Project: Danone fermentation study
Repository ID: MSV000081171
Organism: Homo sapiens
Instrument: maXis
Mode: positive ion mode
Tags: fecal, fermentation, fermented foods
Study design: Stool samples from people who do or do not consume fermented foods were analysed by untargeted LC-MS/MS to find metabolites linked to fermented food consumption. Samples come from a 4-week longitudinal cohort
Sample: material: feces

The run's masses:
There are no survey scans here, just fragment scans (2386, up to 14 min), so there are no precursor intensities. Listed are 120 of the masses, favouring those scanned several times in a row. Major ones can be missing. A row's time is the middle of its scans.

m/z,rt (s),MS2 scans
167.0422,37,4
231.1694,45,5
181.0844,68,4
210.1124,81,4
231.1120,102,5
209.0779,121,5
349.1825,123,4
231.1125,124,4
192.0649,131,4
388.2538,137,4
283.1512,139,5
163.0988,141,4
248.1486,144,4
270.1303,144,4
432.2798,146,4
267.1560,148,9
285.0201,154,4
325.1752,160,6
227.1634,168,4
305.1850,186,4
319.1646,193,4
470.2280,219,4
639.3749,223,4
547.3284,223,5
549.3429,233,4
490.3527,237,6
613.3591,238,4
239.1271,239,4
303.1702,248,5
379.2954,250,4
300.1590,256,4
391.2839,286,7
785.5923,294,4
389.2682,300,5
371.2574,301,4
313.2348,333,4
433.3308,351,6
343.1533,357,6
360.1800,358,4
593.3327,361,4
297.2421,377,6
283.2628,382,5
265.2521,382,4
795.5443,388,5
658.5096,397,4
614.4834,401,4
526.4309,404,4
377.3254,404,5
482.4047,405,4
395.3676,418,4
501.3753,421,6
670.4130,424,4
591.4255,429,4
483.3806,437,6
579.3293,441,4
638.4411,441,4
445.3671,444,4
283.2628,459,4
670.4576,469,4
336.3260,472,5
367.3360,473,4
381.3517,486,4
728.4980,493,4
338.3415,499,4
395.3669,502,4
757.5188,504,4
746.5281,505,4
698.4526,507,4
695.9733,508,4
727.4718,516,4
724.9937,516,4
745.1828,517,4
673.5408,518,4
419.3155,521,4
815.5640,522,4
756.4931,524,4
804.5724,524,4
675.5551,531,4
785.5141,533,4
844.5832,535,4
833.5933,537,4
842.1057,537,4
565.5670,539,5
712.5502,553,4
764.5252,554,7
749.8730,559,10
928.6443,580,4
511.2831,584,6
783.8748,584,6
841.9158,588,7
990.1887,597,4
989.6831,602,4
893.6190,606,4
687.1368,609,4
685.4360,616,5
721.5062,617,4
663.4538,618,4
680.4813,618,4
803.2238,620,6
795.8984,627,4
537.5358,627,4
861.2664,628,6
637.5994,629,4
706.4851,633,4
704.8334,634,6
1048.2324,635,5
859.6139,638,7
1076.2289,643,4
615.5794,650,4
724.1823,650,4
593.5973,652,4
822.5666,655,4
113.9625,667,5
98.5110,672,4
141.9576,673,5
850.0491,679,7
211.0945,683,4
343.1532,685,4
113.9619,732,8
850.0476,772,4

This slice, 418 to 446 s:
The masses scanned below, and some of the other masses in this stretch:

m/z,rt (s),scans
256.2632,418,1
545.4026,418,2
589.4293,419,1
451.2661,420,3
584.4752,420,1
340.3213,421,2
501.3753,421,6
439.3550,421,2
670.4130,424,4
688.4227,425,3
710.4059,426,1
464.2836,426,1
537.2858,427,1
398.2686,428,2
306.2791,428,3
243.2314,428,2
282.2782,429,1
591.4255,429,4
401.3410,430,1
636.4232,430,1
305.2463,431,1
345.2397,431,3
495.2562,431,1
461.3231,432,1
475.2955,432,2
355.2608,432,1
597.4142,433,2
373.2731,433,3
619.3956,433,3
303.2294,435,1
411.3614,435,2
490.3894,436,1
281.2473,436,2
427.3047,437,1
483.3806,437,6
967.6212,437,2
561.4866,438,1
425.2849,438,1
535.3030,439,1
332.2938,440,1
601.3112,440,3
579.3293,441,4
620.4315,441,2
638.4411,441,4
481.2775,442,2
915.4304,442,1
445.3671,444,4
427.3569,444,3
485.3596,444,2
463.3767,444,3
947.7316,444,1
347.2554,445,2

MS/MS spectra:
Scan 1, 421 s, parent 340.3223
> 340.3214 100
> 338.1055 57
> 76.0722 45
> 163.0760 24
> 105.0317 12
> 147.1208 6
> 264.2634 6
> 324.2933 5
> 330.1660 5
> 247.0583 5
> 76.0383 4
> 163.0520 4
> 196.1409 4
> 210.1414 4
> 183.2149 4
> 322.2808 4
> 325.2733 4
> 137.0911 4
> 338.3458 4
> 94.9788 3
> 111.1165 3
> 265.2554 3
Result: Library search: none. No confident formula. By mass alone: 111.1165 C8H15+, 76.0383 C2H6NO2+.

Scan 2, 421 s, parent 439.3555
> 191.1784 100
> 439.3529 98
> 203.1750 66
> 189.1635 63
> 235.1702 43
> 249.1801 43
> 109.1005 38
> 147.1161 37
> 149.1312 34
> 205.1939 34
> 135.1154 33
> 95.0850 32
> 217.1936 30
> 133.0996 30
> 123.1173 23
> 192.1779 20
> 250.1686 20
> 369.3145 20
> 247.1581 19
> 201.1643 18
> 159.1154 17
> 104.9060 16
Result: Assigned ions: 191.1784 C14H23+, 189.1635 C14H21+, 147.1161 C11H15+, 109.1005 C8H13+. Ion formula probably C30H47O2+. (p = 0.83). Likely class: Prenol lipids.
Structure candidates for C30H48O3 [M+H-H2O]+, most likely first:
  Dulcioic acid, CC1C(C(=O)O)CCC2(C)CCC3(C)C(=CCC4C5(C)CCC(O)C(C)(C)C5CCC43C)C12, p=0.05
  Maprounic acid b805169k075, CC1CCC2(C)CCC3(C)C(=CCC4C5(C)CCC(O)C(C)(C)C5CCC43C)C2C1C(=O)O, p=0.04
  Ursolic acid (Malol), CC1CC(C(=O)O)C2CCC3(C)C(=CCC4C5(C)CCC(O)C(C)(C)C5CCC43C)C2C1C, p=0.03
  none of these, p=0.88

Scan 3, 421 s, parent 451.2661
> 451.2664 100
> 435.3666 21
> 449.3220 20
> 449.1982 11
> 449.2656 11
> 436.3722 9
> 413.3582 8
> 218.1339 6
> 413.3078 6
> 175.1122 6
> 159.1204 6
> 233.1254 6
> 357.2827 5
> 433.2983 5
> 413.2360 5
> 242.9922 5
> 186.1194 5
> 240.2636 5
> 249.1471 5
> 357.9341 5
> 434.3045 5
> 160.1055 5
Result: Ion formula probably C23H40NaO7+. Another ion of the same compound would help confirm this.

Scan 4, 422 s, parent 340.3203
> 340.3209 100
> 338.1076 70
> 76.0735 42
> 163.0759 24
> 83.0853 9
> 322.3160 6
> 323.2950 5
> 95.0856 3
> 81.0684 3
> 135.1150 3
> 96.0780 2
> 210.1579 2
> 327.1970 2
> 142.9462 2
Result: Fragment formulas: 95.0856 C7H11+, 83.0853 C6H11+. Composition C21H42NO2+; not identified further.

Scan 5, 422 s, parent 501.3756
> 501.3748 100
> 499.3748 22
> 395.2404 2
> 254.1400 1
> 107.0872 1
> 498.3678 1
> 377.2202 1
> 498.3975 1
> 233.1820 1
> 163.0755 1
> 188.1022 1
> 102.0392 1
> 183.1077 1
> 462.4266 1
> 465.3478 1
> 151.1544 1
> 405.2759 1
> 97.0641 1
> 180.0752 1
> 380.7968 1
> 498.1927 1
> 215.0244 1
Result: Ion formula probably C26H54NaO7+. Another ion of the same compound would help confirm this.

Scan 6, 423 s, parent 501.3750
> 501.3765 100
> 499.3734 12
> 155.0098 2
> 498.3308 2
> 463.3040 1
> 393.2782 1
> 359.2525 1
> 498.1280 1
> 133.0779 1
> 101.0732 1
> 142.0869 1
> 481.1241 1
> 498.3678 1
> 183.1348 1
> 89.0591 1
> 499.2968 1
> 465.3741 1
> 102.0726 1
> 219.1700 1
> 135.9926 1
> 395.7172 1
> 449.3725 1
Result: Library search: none. No confident formula. By mass alone: 89.0591 C4H9O2+.

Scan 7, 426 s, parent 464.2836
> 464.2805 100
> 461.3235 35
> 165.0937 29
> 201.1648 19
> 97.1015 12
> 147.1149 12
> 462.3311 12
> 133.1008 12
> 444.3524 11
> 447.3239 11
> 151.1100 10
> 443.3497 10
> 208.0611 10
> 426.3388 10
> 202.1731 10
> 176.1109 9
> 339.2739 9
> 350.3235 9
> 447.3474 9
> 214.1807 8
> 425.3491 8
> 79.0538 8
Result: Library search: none. No confident formula. By mass alone: 133.1008 C10H13+, 79.0538 C6H7+.

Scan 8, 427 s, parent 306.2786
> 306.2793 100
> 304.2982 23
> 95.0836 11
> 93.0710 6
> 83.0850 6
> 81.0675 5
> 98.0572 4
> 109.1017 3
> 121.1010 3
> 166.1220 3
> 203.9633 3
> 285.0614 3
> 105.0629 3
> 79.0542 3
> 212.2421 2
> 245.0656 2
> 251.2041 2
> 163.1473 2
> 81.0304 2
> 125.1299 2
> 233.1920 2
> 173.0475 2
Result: Fragment formulas: 166.1220 C10H16NO+, 121.1010 C9H13+, 83.0850 C6H11+, 79.0542 C6H7+. Ion formula probably C20H36NO+.

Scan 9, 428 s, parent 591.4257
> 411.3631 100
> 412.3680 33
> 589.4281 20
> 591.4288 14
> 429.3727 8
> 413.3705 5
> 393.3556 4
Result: C35H59O7+; most likely C35H58O7 as [M+H]+. No structure assigned.

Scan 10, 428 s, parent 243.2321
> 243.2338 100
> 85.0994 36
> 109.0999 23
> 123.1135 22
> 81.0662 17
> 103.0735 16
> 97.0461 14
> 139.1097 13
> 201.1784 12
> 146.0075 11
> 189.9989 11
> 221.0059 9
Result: C15H31O2+; most likely C15H30O2 as [M+H]+. No structure assigned.

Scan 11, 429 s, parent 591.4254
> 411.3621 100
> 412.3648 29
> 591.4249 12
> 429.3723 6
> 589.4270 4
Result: Ion formula probably C35H59O7+. A better scan would help confirm this.

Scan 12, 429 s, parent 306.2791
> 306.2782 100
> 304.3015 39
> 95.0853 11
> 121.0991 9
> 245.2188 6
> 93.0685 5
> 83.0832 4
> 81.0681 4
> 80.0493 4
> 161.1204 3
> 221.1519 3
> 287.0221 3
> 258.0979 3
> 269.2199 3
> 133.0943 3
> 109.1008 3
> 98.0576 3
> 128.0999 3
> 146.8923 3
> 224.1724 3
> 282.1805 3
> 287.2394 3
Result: Ion formula probably C20H36NO+.

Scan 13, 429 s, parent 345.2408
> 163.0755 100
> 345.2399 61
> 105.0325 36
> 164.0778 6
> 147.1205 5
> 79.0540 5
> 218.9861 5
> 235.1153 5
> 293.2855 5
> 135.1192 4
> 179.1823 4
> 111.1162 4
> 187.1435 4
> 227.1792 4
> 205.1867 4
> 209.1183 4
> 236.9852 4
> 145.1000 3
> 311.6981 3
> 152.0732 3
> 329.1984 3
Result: Composition C22H33O3+; not identified further. A better scan would help confirm this.

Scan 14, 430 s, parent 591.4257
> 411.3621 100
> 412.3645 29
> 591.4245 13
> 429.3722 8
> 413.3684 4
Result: Ion formula probably C35H59O7+. A better scan would help confirm this.

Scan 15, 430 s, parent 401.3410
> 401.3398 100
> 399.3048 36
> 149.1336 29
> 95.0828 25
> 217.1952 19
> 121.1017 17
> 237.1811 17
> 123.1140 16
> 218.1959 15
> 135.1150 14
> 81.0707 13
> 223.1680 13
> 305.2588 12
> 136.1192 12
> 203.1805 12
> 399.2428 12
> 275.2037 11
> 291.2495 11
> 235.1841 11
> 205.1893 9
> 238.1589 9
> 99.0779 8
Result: Ion formula probably C27H45O2+.

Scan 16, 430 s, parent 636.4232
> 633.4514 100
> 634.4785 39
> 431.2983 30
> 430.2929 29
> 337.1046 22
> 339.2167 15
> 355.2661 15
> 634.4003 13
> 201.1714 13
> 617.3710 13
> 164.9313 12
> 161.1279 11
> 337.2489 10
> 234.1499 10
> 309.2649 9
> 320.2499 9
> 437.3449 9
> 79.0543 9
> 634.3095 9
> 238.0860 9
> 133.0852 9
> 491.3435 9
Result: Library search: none. No confident formula. By mass alone: 161.1279 C7H17N2O2+, 133.0852 C6H13O3+, 79.0543 C6H7+.

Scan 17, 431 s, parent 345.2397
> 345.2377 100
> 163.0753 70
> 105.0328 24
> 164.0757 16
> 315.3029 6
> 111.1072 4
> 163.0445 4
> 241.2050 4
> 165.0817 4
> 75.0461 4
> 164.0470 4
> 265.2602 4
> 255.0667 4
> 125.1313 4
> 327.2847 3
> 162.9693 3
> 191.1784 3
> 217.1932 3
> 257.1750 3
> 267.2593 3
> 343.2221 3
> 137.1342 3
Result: Ion formula probably C20H34NaO3+. A better scan would help confirm this. (p = 0.84)

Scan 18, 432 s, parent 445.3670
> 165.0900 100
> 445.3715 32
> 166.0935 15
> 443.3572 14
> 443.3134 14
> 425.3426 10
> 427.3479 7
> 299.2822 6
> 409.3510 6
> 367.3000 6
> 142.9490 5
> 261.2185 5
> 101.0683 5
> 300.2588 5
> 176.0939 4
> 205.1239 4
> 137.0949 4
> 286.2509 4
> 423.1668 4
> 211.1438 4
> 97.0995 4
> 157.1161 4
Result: Assigned product ions: 165.0900 C10H13O2+, 137.0949 C9H13O+. C29H49O3+; most likely C29H48O3 as [M+H]+. No structure assigned. (p = 0.81) Likely class: Prenol lipids.

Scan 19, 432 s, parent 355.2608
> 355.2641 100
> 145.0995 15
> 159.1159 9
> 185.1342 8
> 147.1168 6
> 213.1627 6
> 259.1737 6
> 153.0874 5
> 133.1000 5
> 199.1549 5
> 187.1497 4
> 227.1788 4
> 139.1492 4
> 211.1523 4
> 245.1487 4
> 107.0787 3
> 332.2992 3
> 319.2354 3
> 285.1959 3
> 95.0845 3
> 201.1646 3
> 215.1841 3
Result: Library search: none. No confident formula. By mass alone: 159.1159 C12H15+, 133.1000 C10H13+, 95.0845 C7H11+.

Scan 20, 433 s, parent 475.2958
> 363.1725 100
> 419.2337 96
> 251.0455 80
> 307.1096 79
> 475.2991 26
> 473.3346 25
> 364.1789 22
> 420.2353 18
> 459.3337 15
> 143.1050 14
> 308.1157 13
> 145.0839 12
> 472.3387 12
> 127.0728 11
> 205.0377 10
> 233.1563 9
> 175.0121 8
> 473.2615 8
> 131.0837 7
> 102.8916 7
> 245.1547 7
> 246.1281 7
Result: Composition C28H44O4P+; not identified further. A better scan would help confirm this.

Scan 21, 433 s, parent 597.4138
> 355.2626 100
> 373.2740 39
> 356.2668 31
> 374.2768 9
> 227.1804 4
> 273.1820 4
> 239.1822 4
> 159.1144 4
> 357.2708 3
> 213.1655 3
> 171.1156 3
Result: C37H57O6+; most likely C37H56O6 as [M+H]+. No structure assigned. Another ion of the same compound would help confirm this. (p = 0.72)

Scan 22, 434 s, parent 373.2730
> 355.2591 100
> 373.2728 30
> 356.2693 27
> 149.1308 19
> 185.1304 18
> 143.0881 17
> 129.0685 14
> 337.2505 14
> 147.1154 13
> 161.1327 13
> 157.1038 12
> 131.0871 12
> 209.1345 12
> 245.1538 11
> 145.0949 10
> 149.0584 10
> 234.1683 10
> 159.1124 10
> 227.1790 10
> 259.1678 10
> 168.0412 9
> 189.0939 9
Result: Peaks explained: 149.1308 C11H17+, 129.0685 C10H9+. Composition C24H37O3+; not identified further.

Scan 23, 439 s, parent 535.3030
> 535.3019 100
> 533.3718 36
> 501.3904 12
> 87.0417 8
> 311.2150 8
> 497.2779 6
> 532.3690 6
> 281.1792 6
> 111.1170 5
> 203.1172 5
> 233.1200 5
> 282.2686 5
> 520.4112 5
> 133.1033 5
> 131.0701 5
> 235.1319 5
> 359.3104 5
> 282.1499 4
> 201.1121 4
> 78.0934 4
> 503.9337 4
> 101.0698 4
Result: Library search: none. No confident formula. By mass alone: 131.0701 C6H11O3+, 101.0698 C4H9N2O+.

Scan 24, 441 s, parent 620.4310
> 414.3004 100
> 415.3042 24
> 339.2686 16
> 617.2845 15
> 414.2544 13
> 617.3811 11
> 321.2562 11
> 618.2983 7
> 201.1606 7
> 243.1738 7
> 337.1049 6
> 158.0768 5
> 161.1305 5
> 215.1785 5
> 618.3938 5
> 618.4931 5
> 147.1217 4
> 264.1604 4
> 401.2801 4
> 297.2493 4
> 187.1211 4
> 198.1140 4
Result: Ion formula probably C39H58NO5+. Another ion of the same compound would help confirm this.

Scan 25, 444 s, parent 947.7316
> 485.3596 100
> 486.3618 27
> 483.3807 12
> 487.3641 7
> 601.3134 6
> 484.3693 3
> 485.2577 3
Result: Tentatively Cc1c(C)c2c(c(C)c1O)CCC(C)(CCCC(C)CCCC(C)(O)CCCC(C)(C)O)O2 or a related isomer (C29H50O4, [2M+Na]+). (p = 0.50) Likely class: Prenol lipids. Another ion of the same compound would help confirm this.

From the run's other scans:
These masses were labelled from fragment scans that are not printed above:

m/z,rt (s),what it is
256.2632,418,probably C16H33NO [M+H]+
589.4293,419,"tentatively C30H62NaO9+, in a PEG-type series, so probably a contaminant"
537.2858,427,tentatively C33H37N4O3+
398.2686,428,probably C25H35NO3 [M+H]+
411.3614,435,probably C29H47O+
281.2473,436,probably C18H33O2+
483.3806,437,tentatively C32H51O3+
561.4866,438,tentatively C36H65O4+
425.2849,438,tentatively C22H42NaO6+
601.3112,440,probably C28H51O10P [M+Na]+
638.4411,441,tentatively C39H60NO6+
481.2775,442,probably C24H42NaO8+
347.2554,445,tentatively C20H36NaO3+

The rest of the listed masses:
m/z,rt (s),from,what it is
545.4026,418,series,"likely an ethoxylated polymer, one of a series 44.026 Da apart in neutral mass"
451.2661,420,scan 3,tentatively C23H40NaO7+
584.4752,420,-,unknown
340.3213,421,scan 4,probably C21H42NO2+
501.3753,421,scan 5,"tentatively C26H54NaO7+, in a PEG-type series, so probably a contaminant"
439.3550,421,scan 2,tentatively C30H47O2+
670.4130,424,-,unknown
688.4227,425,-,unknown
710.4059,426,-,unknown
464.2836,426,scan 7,unknown
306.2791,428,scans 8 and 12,tentatively C20H36NO+
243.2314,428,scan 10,probably C15H30O2 [M+H]+
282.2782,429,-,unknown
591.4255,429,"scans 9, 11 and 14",probably C35H58O7 [M+H]+
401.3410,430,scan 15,tentatively C27H45O2+
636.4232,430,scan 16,unknown
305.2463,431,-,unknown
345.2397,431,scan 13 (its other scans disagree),probably C22H33O3+
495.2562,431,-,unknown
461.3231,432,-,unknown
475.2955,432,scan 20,probably C28H44O4P+
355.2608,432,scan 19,unknown
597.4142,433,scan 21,probably C37H56O6 [M+H]+
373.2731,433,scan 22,probably C24H37O3+
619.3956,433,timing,probably [M+Na]+ of the molecule that gives 597.4142 (C37H56O6)
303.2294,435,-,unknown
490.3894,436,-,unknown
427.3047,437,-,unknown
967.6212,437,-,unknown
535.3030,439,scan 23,unknown
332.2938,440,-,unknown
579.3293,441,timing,probably [M+H]+ of the molecule that gives 601.3112 (C28H51O10P)
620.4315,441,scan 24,tentatively C39H58NO5+
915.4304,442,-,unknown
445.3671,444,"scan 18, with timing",probably [M+H-H2O]+ of the molecule that gives 947.7316 (C29H50O4)
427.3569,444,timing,probably [M+H-2H2O]+ of the molecule that gives 947.7316 (C29H50O4)
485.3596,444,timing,probably [M+Na]+ of the molecule that gives 947.7316 (C29H50O4)
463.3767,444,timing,probably [M+H]+ of the molecule that gives 947.7316 (C29H50O4)
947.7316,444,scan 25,"tentatively Cc1c(C)c2c(c(C)c1O)CCC(C)(CCCC(C)CCCC(C)(O)CCCC(C)(C)O)O2 or an isomer, C29H50O4 [2M+Na]+"

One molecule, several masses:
- At 433 s, 2 masses probably come from one molecule, C37H56O6: 597.4142 [M+H]+ and 619.3956 [M+Na]+.
- At 440 s, 2 masses probably come from one molecule, C28H51O10P: 601.3112 [M+Na]+ and 579.3293 [M+H]+.
- At 444 s, 5 masses probably come from one molecule, tentatively Cc1c(C)c2c(c(C)c1O)CCC(C)(CCCC(C)CCCC(C)(O)CCCC(C)(C)O)O2 or an isomer (C29H50O4): 947.7316 [2M+Na]+, 463.3767 [M+H]+, 485.3596 [M+Na]+, 445.3671 [M+H-H2O]+ and 427.3569 [M+H-2H2O]+.